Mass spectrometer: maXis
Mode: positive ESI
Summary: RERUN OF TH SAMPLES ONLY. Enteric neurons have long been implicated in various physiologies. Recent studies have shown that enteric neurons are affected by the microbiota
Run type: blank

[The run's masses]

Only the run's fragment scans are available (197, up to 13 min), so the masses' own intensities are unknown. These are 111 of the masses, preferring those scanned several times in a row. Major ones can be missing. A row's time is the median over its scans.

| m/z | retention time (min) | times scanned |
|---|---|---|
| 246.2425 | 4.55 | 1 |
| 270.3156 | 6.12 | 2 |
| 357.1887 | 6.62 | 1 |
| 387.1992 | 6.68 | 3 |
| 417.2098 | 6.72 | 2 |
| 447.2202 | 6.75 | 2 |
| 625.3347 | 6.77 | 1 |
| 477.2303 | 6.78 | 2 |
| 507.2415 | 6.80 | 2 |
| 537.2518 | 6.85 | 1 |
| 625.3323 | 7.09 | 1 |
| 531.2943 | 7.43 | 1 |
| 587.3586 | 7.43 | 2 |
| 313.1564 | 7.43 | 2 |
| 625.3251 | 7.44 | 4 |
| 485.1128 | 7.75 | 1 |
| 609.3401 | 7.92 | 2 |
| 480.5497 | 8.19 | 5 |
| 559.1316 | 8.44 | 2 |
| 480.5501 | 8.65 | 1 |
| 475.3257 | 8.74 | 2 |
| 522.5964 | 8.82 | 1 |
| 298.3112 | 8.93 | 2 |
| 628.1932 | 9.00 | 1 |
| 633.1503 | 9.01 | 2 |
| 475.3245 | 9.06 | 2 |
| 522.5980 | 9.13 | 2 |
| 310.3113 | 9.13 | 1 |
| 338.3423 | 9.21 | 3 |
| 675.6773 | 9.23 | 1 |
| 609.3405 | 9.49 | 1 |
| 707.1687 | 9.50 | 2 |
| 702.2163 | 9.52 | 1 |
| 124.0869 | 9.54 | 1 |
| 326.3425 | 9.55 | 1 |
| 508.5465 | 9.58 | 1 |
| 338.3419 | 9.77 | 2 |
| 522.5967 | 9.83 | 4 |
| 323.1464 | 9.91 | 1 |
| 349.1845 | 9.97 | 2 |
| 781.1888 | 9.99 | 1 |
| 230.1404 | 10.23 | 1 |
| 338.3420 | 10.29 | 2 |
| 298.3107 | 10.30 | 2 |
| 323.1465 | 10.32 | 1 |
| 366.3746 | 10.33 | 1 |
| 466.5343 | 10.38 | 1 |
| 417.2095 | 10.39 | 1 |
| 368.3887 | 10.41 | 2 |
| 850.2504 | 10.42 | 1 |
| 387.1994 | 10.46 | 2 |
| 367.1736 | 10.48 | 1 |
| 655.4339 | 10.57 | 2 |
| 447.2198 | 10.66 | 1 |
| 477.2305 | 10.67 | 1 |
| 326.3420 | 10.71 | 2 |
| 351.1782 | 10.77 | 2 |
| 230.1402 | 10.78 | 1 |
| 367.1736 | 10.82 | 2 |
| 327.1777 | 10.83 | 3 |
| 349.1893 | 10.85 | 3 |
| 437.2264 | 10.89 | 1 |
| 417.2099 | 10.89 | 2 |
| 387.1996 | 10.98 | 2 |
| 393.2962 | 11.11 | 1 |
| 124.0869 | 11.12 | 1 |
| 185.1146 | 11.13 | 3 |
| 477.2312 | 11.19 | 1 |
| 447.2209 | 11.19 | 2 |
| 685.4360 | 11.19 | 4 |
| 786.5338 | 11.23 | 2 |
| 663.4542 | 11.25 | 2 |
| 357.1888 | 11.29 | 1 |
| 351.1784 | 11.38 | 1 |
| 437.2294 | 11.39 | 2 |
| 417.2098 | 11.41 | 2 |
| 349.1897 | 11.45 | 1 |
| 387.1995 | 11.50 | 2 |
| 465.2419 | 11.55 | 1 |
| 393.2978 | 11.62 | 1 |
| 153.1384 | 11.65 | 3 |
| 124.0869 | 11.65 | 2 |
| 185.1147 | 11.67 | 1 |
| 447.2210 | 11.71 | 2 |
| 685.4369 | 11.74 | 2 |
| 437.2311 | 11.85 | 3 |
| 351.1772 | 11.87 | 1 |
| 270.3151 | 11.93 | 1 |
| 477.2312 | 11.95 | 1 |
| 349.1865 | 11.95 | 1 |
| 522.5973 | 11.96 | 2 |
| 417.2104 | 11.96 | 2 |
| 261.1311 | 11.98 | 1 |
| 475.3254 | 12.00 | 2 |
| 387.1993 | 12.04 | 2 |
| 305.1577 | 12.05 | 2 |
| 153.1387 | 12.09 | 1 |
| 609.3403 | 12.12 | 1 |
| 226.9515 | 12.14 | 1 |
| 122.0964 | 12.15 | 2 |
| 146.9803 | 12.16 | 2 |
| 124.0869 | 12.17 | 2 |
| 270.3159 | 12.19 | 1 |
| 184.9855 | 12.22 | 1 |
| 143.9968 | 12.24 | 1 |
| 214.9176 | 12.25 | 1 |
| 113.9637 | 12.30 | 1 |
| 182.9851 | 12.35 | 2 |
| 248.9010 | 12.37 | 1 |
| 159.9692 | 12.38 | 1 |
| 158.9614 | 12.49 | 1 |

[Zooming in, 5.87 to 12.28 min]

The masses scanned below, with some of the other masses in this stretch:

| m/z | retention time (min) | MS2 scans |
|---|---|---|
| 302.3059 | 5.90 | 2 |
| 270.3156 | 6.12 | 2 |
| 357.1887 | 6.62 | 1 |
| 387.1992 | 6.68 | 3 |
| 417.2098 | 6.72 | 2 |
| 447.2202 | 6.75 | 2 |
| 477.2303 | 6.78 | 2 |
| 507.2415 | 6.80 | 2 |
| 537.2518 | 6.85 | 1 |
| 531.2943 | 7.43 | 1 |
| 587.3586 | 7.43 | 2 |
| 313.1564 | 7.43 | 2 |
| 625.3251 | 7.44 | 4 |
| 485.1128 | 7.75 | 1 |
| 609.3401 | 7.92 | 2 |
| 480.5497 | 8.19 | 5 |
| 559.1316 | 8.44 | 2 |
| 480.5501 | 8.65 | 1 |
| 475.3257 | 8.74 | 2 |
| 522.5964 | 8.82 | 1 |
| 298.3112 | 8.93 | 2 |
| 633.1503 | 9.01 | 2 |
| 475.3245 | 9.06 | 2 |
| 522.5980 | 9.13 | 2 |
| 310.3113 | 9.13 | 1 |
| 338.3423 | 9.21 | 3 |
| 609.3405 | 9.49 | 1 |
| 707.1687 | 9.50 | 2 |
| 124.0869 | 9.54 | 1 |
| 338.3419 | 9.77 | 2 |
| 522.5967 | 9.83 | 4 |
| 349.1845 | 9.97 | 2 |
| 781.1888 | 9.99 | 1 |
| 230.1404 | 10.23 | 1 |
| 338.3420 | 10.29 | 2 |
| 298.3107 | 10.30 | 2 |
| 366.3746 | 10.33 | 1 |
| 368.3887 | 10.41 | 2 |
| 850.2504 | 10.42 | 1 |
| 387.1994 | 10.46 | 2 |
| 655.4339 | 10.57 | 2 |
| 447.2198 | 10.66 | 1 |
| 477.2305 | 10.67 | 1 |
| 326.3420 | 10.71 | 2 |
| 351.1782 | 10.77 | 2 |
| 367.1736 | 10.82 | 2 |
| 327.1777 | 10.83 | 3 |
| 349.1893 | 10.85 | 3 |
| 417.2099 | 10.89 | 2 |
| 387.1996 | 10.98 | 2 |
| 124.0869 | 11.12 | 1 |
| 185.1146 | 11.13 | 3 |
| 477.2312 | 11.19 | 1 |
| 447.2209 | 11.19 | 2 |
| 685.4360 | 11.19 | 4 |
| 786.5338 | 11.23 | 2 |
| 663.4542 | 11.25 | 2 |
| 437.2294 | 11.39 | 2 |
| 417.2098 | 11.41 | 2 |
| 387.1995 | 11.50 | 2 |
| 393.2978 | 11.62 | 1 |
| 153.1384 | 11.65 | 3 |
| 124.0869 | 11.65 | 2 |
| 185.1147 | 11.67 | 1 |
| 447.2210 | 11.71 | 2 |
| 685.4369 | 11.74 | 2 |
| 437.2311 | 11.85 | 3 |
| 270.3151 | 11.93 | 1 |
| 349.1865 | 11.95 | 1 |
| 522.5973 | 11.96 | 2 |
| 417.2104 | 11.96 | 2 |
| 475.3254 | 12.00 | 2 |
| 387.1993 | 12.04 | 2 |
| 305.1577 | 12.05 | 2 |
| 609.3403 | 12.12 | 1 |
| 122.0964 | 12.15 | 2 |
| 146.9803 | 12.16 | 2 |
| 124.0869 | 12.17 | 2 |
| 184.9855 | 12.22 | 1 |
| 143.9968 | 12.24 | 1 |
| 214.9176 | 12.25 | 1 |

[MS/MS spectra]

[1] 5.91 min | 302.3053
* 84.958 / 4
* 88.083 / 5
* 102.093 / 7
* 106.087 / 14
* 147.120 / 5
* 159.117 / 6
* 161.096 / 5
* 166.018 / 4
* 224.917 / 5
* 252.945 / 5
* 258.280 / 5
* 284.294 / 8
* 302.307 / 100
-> Ion formula C18H40NO2+; adduct and structure open.

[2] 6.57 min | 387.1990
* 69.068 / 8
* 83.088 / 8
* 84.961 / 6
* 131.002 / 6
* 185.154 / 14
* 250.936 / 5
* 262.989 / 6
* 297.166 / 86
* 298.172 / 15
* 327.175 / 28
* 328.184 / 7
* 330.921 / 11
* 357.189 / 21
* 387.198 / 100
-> Tentative composition C17H32NaO8+.
Peak formulas, by exact mass:
- 387.198 C17H32NaO8+ (precursor)
- 357.189 C16H30NaO7+ (CH2O lost)
- 327.175 C15H28NaO6+ (C2H4O2 lost)
- 185.154 C11H21O2+
- 69.068 C5H9+

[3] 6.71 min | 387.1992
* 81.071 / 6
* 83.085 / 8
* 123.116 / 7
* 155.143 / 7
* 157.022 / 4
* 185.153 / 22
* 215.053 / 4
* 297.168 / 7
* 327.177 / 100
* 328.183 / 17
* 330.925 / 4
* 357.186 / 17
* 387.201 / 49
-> Tentative composition C17H32NaO8+.
Peak formulas, by exact mass:
- 387.201 C17H32NaO8+ (precursor)
- 357.186 C16H30NaO7+ (CH2O lost)
- 327.177 C15H28NaO6+ (C2H4O2 lost)
- 185.153 C11H21O2+
- 155.143 C10H19O+
- 123.116 C9H15+
- 83.085 C6H11+
- 81.071 C6H9+

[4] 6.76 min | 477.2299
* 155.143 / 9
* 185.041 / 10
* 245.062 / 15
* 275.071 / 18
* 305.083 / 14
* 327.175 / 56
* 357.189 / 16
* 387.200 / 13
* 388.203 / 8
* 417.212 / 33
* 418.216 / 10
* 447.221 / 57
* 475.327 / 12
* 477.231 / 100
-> Tentative composition C20H38NaO11+.
Peak formulas, by exact mass:
- 477.231 C20H38NaO11+ (precursor)
- 447.221 C19H36NaO10+ (CH2O lost)
- 305.083 C10H18NaO9+
- 275.071 C9H16NaO8+
- 185.041 C6H10NaO5+
- 155.143 C10H19O+

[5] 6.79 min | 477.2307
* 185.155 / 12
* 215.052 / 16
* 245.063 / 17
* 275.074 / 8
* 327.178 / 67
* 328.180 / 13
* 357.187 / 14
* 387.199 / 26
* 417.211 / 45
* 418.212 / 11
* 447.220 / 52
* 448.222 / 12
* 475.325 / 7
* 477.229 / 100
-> Tentative composition C20H38NaO11+.
Peak formulas, by exact mass:
- 477.229 C20H38NaO11+ (precursor)
- 447.220 C19H36NaO10+ (CH2O lost)
- 275.074 C9H16NaO8+
- 185.155 C11H21O2+

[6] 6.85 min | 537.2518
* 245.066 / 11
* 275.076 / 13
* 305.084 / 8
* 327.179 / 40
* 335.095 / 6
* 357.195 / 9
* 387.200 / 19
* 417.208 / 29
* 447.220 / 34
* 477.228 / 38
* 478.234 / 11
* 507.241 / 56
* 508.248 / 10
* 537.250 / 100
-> Tentative composition C22H42NaO13+.
Peak formulas, by exact mass:
- 537.250 C22H42NaO13+ (precursor)
- 507.241 C21H40NaO12+ (CH2O lost)
- 477.228 C20H38NaO11+ (C2H4O2 lost)
- 335.095 C11H20NaO10+
- 327.179 C15H28NaO6+
- 305.084 C10H18NaO9+
- 275.076 C11H15O8+
- 245.066 C10H13O7+

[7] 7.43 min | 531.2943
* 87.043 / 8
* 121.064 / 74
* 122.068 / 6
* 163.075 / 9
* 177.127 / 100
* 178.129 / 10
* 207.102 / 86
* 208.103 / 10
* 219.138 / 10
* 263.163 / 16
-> [M+H]+ of C30H42O8; a weak lead is Cc1cc(CCC(=O)OCCOCCOCCOC(=O)CCc2cc(C)c(O)c(C(C)(C)C)c2)ccc1O or something close to it. Class: Benzene and substituted derivatives.
Candidates for C30H42O8 [M+H]+, with the chance of each:
- Cc1cc(CCC(=O)OCCOCCOCCOC(=O)CCc2cc(C)c(O)c(C(C)(C)C)c2)ccc1O 41%
- none of these 59%
Peak formulas, by exact mass:
- 263.163 C16H23O3+
- 219.138 C14H19O2+
- 207.102 C12H15O3+
- 177.127 C12H17O+
- 163.075 C10H11O2+
- 121.064 C8H9O+
- 87.043 C4H7O2+

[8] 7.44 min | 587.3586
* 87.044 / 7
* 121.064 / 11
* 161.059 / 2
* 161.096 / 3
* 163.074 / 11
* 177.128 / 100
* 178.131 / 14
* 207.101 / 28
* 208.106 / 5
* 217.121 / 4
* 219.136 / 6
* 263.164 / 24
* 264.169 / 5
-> [M+H]+ of C34H50O8, probably Cc1cc(CCC(=O)OCCOCCOCCOC(=O)CCc2cc(C)c(O)c(C(C)(C)C)c2)cc(C(C)(C)C)c1O. Class: Benzene and substituted derivatives.
Candidates for C34H50O8 [M+H]+, with the chance of each:
- Cc1cc(CCC(=O)OCCOCCOCCOC(=O)CCc2cc(C)c(O)c(C(C)(C)C)c2)cc(C(C)(C)C)c1O 75%
- none of these 25%
Peak formulas, by exact mass:
- 263.164 C16H23O3+
- 219.136 C14H19O2+
- 207.101 C12H15O3+
- 177.128 C12H17O+
- 163.074 C10H11O2+
- 121.064 C8H9O+
- 87.044 C4H7O2+

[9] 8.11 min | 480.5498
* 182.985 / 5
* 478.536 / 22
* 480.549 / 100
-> Tentative composition C33H70N+. This scan alone may not settle the call.

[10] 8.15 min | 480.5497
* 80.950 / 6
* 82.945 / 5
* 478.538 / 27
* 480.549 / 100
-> Tentative composition C33H70N+.

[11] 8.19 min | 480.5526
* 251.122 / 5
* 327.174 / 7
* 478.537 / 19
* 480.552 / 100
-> Tentative composition C33H70N+.

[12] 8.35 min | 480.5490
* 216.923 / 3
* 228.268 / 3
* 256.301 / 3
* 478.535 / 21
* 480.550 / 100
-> Ion formula C33H70N+; adduct and structure open.

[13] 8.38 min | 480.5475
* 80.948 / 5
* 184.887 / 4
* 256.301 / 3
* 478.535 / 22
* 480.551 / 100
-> Ion formula C33H70N+; adduct and structure open. This scan alone may not settle the call.

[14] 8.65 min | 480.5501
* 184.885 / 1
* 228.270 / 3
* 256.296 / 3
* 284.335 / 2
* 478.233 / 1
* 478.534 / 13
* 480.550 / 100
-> Tentative composition C33H70N+.

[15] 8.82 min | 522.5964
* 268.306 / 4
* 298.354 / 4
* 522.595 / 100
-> Tentative composition C36H76N+. This scan alone may not settle the call.

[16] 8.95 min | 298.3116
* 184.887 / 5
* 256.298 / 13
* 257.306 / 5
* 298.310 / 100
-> Tentative composition C19H40NO+. This scan alone may not settle the call.
Peak formulas, by exact mass:
- 298.310 C19H40NO+ (precursor)
- 256.298 C17H38N+ (C2H2O lost)

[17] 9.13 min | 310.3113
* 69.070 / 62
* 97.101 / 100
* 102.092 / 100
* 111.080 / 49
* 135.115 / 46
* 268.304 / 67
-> Tentative composition C20H40NO+.
Peak formulas, by exact mass:
- 135.115 C10H15+
- 111.080 C7H11O+
- 102.092 C5H12NO+
- 97.101 C7H13+
- 69.070 C5H9+

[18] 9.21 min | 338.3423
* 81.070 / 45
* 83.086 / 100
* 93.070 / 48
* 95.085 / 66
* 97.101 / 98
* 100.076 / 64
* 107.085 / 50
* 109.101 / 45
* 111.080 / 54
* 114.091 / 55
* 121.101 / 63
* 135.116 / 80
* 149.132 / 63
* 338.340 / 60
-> Likely formula C22H43NO ([M+H]+, ion C22H44NO+). Class: Fatty Acyls.
Peak formulas, by exact mass:
- 338.340 C22H44NO+ (precursor)
- 149.132 C11H17+
- 135.116 C10H15+
- 121.101 C9H13+
- 114.091 C6H12NO+
- 111.080 C7H11O+
- 109.101 C8H13+
- 107.085 C8H11+
- 100.076 C5H10NO+
- 97.101 C7H13+
- 95.085 C7H11+
- 93.070 C7H9+
- 83.086 C6H11+
- 81.070 C6H9+

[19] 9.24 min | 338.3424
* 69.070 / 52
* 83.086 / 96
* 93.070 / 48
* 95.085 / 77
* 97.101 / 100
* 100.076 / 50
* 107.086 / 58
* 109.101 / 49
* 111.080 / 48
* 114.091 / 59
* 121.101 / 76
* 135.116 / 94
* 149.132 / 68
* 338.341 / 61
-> Likely formula C22H43NO ([M+H]+, ion C22H44NO+). Class: Fatty Acyls.
Peak formulas, by exact mass:
- 338.341 C22H44NO+ (precursor)
- 149.132 C11H17+
- 135.116 C10H15+
- 121.101 C9H13+
- 114.091 C6H12NO+
- 111.080 C7H11O+
- 109.101 C8H13+
- 107.086 C8H11+
- 100.076 C5H10NO+
- 97.101 C7H13+
- 95.085 C7H11+
- 93.070 C7H9+
- 83.086 C6H11+
- 69.070 C5H9+

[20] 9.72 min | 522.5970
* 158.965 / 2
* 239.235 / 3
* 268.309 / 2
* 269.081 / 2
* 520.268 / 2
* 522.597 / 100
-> Tentative composition C36H76N+.

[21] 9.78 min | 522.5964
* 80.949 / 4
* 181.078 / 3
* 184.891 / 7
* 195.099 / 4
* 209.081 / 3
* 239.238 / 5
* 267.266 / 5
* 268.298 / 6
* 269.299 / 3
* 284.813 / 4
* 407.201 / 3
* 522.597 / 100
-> Tentative composition C36H76N+. This scan alone may not settle the call.

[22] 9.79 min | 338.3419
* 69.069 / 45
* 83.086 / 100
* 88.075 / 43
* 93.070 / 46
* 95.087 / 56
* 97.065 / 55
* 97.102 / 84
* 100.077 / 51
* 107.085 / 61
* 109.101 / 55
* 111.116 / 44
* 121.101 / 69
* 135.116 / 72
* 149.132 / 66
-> Likely formula C22H43NO ([M+H]+, ion C22H44NO+). Class: Fatty Acyls.
Peak formulas, by exact mass:
- 149.132 C11H17+
- 135.116 C10H15+
- 121.101 C9H13+
- 111.116 C8H15+
- 109.101 C8H13+
- 107.085 C8H11+
- 100.077 C5H10NO+
- 97.102 C7H13+
- 97.065 C6H9O+
- 95.087 C7H11+
- 93.070 C7H9+
- 88.075 C4H10NO+
- 83.086 C6H11+
- 69.069 C5H9+

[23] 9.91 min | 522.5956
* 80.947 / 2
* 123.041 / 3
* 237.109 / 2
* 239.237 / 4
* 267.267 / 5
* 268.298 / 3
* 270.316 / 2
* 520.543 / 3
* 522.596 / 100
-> Tentative composition C36H76N+. This scan alone may not settle the call.

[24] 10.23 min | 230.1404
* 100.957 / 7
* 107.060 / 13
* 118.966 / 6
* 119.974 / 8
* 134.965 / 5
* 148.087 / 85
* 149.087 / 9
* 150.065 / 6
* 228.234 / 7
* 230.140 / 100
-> Tentative composition C12H16N5+.
Peak formulas, by exact mass:
- 230.140 C12H16N5+ (precursor)
- 148.087 C8H10N3+ (C4H6N2 lost)
- 107.060 C6H7N2+

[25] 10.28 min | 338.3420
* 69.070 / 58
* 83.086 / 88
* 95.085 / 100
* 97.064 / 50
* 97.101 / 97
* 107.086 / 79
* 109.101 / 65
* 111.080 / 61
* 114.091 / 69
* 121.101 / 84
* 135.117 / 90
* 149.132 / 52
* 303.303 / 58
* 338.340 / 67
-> Likely formula C22H43NO ([M+H]+, ion C22H44NO+). Class: Fatty Acyls.
Peak formulas, by exact mass:
- 338.340 C22H44NO+ (precursor)
- 303.303 C22H39+ (H2O + NH3 lost)
- 149.132 C11H17+
- 135.117 C10H15+
- 121.101 C9H13+
- 114.091 C6H12NO+
- 111.080 C7H11O+
- 109.101 C8H13+
- 107.086 C8H11+
- 97.101 C7H13+
- 97.064 C6H9O+
- 95.085 C7H11+
- 83.086 C6H11+
- 69.070 C5H9+

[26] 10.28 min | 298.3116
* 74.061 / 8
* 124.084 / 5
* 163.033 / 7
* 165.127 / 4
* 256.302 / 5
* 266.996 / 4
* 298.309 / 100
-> Tentative composition C19H40NO+.

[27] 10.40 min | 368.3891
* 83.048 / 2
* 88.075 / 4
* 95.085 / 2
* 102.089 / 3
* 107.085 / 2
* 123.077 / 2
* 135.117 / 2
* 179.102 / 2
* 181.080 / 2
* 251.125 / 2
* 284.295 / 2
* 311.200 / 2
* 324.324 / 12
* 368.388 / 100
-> Tentative composition C24H50NO+. This scan alone may not settle the call.
Peak formulas, by exact mass:
- 368.388 C24H50NO+ (precursor)
- 324.324 C21H42NO+ (C3H8 lost)
- 284.295 C18H38NO+ (C6H12 lost)
- 135.117 C10H15+
- 107.085 C8H11+
- 102.089 C5H12NO+
- 95.085 C7H11+
- 88.075 C4H10NO+
- 83.048 C5H7O+

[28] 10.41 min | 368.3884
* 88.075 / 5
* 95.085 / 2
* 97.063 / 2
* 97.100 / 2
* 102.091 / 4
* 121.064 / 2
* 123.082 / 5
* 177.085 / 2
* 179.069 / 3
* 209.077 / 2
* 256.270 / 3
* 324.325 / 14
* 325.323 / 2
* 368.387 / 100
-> Tentative composition C24H50NO+. This scan alone may not settle the call.
Peak formulas, by exact mass:
- 368.387 C24H50NO+ (precursor)
- 324.325 C21H42NO+ (C3H8 lost)
- 102.091 C5H12NO+
- 97.100 C7H13+
- 97.063 C6H9O+
- 95.085 C7H11+
- 88.075 C4H10NO+

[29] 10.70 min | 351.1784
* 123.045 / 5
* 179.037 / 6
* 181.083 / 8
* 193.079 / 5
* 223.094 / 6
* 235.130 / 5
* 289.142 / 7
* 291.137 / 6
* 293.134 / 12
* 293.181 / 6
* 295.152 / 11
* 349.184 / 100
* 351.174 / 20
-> Tentative composition C17H28NaO6+. This spectrum alone may not be enough to confirm it. Some main peaks are unassigned, so the spectrum may be mixed.

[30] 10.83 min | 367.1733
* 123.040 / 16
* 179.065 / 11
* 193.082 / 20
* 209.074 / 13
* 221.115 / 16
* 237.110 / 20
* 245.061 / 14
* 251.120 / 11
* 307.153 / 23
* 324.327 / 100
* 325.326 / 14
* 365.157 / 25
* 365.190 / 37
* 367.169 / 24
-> Tentative composition C17H28NaO7+. This spectrum alone may not be enough to confirm it.

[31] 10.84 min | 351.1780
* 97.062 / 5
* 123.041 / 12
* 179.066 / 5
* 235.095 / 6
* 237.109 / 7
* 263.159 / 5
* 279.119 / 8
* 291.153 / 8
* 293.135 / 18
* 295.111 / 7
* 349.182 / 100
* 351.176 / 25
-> Tentative composition C17H28NaO6+. This spectrum alone may not be enough to confirm it. Some main peaks are unassigned, so the spectrum may be mixed.

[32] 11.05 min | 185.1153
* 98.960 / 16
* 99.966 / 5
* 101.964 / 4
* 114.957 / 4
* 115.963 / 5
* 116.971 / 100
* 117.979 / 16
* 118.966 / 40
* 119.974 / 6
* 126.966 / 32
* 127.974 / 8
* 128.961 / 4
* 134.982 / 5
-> Reads as inorganic or metal-containing ion.

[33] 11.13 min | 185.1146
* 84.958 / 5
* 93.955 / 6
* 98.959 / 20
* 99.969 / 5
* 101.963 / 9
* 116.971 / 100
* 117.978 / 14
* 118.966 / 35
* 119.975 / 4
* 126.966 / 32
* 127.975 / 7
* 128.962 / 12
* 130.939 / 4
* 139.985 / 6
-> Reads as inorganic or metal-containing ion.

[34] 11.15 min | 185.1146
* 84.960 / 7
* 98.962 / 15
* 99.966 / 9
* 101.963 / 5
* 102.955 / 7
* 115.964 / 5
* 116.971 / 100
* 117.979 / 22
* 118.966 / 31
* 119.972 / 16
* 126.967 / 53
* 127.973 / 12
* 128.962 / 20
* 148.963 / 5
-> Reads as inorganic or metal-containing ion.

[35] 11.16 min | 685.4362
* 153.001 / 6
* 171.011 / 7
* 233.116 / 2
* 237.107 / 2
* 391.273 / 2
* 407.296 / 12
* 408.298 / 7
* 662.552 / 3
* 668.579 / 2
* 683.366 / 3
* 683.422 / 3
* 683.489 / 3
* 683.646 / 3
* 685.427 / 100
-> Ion formula C42H63NaO4P+; adduct and structure open. This ion alone may not settle the call.

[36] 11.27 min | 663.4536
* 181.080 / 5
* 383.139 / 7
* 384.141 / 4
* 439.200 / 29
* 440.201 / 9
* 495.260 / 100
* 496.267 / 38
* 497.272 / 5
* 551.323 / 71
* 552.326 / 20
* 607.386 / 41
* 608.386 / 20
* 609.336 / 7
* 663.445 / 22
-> [M+H]+ of C42H63O4P, probably Tris(2,4-di-tert-butylphenyl)phosphate, CC(C)(C)c1ccc(OP(=O)(Oc2ccc(C(C)(C)C)cc2C(C)(C)C)Oc2ccc(C(C)(C)C)cc2C(C)(C)C)c(C(C)(C)C)c1. Class: Organic phosphoric acids and derivatives.
Candidates for C42H63O4P [M+H]+, with the chance of each:
- Tris(2,4-di-tert-butylphenyl)phosphate, CC(C)(C)c1ccc(OP(=O)(Oc2ccc(C(C)(C)C)cc2C(C)(C)C)Oc2ccc(C(C)(C)C)cc2C(C)(C)C)c(C(C)(C)C)c1 84%
- none of these 16%
Peak formulas, by exact mass:
- 663.445 C42H64O4P+ (precursor)
- 607.386 C38H56O4P+ (C4H8 lost)
- 551.323 C34H48O4P+
- 495.260 C30H40O4P+
- 439.200 C26H32O4P+
- 383.139 C22H24O4P+

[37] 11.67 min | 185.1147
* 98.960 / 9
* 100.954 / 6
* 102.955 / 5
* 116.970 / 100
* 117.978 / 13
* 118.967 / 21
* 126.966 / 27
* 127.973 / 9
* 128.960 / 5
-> Reads as inorganic or metal-containing ion.

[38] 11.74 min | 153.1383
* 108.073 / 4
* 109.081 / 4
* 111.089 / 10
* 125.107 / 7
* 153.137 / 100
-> Ion formula C9H17N2+; adduct and structure open.

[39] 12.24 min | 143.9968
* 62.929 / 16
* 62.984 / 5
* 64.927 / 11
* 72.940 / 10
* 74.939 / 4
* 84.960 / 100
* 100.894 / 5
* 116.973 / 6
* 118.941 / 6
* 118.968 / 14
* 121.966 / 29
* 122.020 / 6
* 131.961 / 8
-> Reads as inorganic or metal-containing ion.

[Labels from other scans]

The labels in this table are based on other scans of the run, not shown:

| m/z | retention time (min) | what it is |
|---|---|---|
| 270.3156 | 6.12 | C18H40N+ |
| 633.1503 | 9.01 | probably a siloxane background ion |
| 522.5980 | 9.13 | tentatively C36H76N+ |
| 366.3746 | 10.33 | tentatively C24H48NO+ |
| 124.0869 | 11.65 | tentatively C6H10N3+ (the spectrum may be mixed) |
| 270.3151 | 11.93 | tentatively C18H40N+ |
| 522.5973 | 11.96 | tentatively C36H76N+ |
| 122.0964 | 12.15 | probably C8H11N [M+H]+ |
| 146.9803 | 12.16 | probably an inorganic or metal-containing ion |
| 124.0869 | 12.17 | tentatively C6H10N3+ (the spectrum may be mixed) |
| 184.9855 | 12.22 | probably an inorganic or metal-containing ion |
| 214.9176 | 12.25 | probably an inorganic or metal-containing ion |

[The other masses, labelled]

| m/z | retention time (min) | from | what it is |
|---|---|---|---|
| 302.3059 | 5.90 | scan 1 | probably C18H40NO2+ |
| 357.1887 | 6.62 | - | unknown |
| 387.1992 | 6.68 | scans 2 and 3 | tentatively C17H32NaO8+ |
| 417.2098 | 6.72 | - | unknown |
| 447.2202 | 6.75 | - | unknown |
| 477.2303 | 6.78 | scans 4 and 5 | tentatively C20H38NaO11+ |
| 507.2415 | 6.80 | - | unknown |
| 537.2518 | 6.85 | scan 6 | tentatively C22H42NaO13+ |
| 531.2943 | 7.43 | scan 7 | tentatively Cc1cc(CCC(=O)OCCOCCOCCOC(=O)CCc2cc(C)c(O)c(C(C)(C)C)c2)ccc1O or an isomer, C30H42O8 [M+H]+, usually a lab contaminant |
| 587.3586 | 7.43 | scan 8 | likely Cc1cc(CCC(=O)OCCOCCOCCOC(=O)CCc2cc(C)c(O)c(C(C)(C)C)c2)cc(C(C)(C)C)c1O, C34H50O8 [M+H]+, usually a lab contaminant |
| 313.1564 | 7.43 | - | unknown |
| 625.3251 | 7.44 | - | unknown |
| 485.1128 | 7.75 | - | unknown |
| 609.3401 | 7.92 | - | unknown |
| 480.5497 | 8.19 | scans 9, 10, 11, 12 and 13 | tentatively C33H70N+ |
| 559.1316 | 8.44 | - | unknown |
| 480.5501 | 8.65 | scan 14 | tentatively C33H70N+ |
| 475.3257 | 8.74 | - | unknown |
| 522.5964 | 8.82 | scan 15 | tentatively C36H76N+ |
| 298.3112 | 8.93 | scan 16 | tentatively C19H40NO+ |
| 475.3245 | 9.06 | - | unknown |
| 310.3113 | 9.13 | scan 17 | tentatively C20H40NO+ |
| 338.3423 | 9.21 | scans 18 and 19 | probably C22H43NO [M+H]+ |
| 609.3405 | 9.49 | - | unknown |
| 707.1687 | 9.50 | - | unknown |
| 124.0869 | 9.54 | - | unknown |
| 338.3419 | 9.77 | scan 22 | probably C22H43NO [M+H]+ |
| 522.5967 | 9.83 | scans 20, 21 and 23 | tentatively C36H76N+ |
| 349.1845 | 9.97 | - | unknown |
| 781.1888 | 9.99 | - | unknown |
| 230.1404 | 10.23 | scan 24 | tentatively C12H16N5+ |
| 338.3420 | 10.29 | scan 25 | probably C22H43NO [M+H]+ |
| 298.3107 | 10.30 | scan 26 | tentatively C19H40NO+ |
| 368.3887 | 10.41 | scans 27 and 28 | tentatively C24H50NO+ |
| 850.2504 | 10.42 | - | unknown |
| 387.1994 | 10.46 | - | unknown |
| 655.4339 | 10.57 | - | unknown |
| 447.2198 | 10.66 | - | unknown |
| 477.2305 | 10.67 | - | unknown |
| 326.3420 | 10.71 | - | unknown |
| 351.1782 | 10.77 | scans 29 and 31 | tentatively C17H28NaO6+ (the spectrum may be mixed) |
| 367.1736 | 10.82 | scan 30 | tentatively C17H28NaO7+ |
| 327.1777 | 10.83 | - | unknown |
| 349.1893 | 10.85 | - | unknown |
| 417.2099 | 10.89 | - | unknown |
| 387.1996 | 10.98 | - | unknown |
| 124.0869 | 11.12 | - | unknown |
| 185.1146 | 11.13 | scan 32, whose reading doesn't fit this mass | unknown |
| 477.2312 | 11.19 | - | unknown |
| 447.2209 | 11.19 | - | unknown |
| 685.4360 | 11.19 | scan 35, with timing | probably [M+Na]+ of the molecule that gives 663.4542 (likely Tris(2,4-di-tert-butylphenyl)phosphate), usually a lab contaminant |
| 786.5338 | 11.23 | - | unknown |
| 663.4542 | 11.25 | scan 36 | likely Tris(2,4-di-tert-butylphenyl)phosphate, C42H63O4P [M+H]+, usually a lab contaminant |
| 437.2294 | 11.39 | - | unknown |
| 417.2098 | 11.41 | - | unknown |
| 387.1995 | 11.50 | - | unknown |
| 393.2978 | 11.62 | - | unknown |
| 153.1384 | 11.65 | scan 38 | probably C9H17N2+ |
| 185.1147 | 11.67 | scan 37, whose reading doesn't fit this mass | unknown |
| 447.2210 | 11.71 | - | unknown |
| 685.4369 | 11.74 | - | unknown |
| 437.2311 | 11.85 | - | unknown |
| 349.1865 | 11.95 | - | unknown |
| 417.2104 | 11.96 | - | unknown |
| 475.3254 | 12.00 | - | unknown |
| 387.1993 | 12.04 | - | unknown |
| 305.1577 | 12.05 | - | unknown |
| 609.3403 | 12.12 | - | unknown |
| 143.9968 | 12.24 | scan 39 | probably an inorganic or metal-containing ion |

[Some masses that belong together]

- At 11.25 min, 2 masses probably come from one molecule, likely Tris(2,4-di-tert-butylphenyl)phosphate (C42H63O4P), usually a lab contaminant: 663.4542 [M+H]+ and 685.4360 [M+Na]+.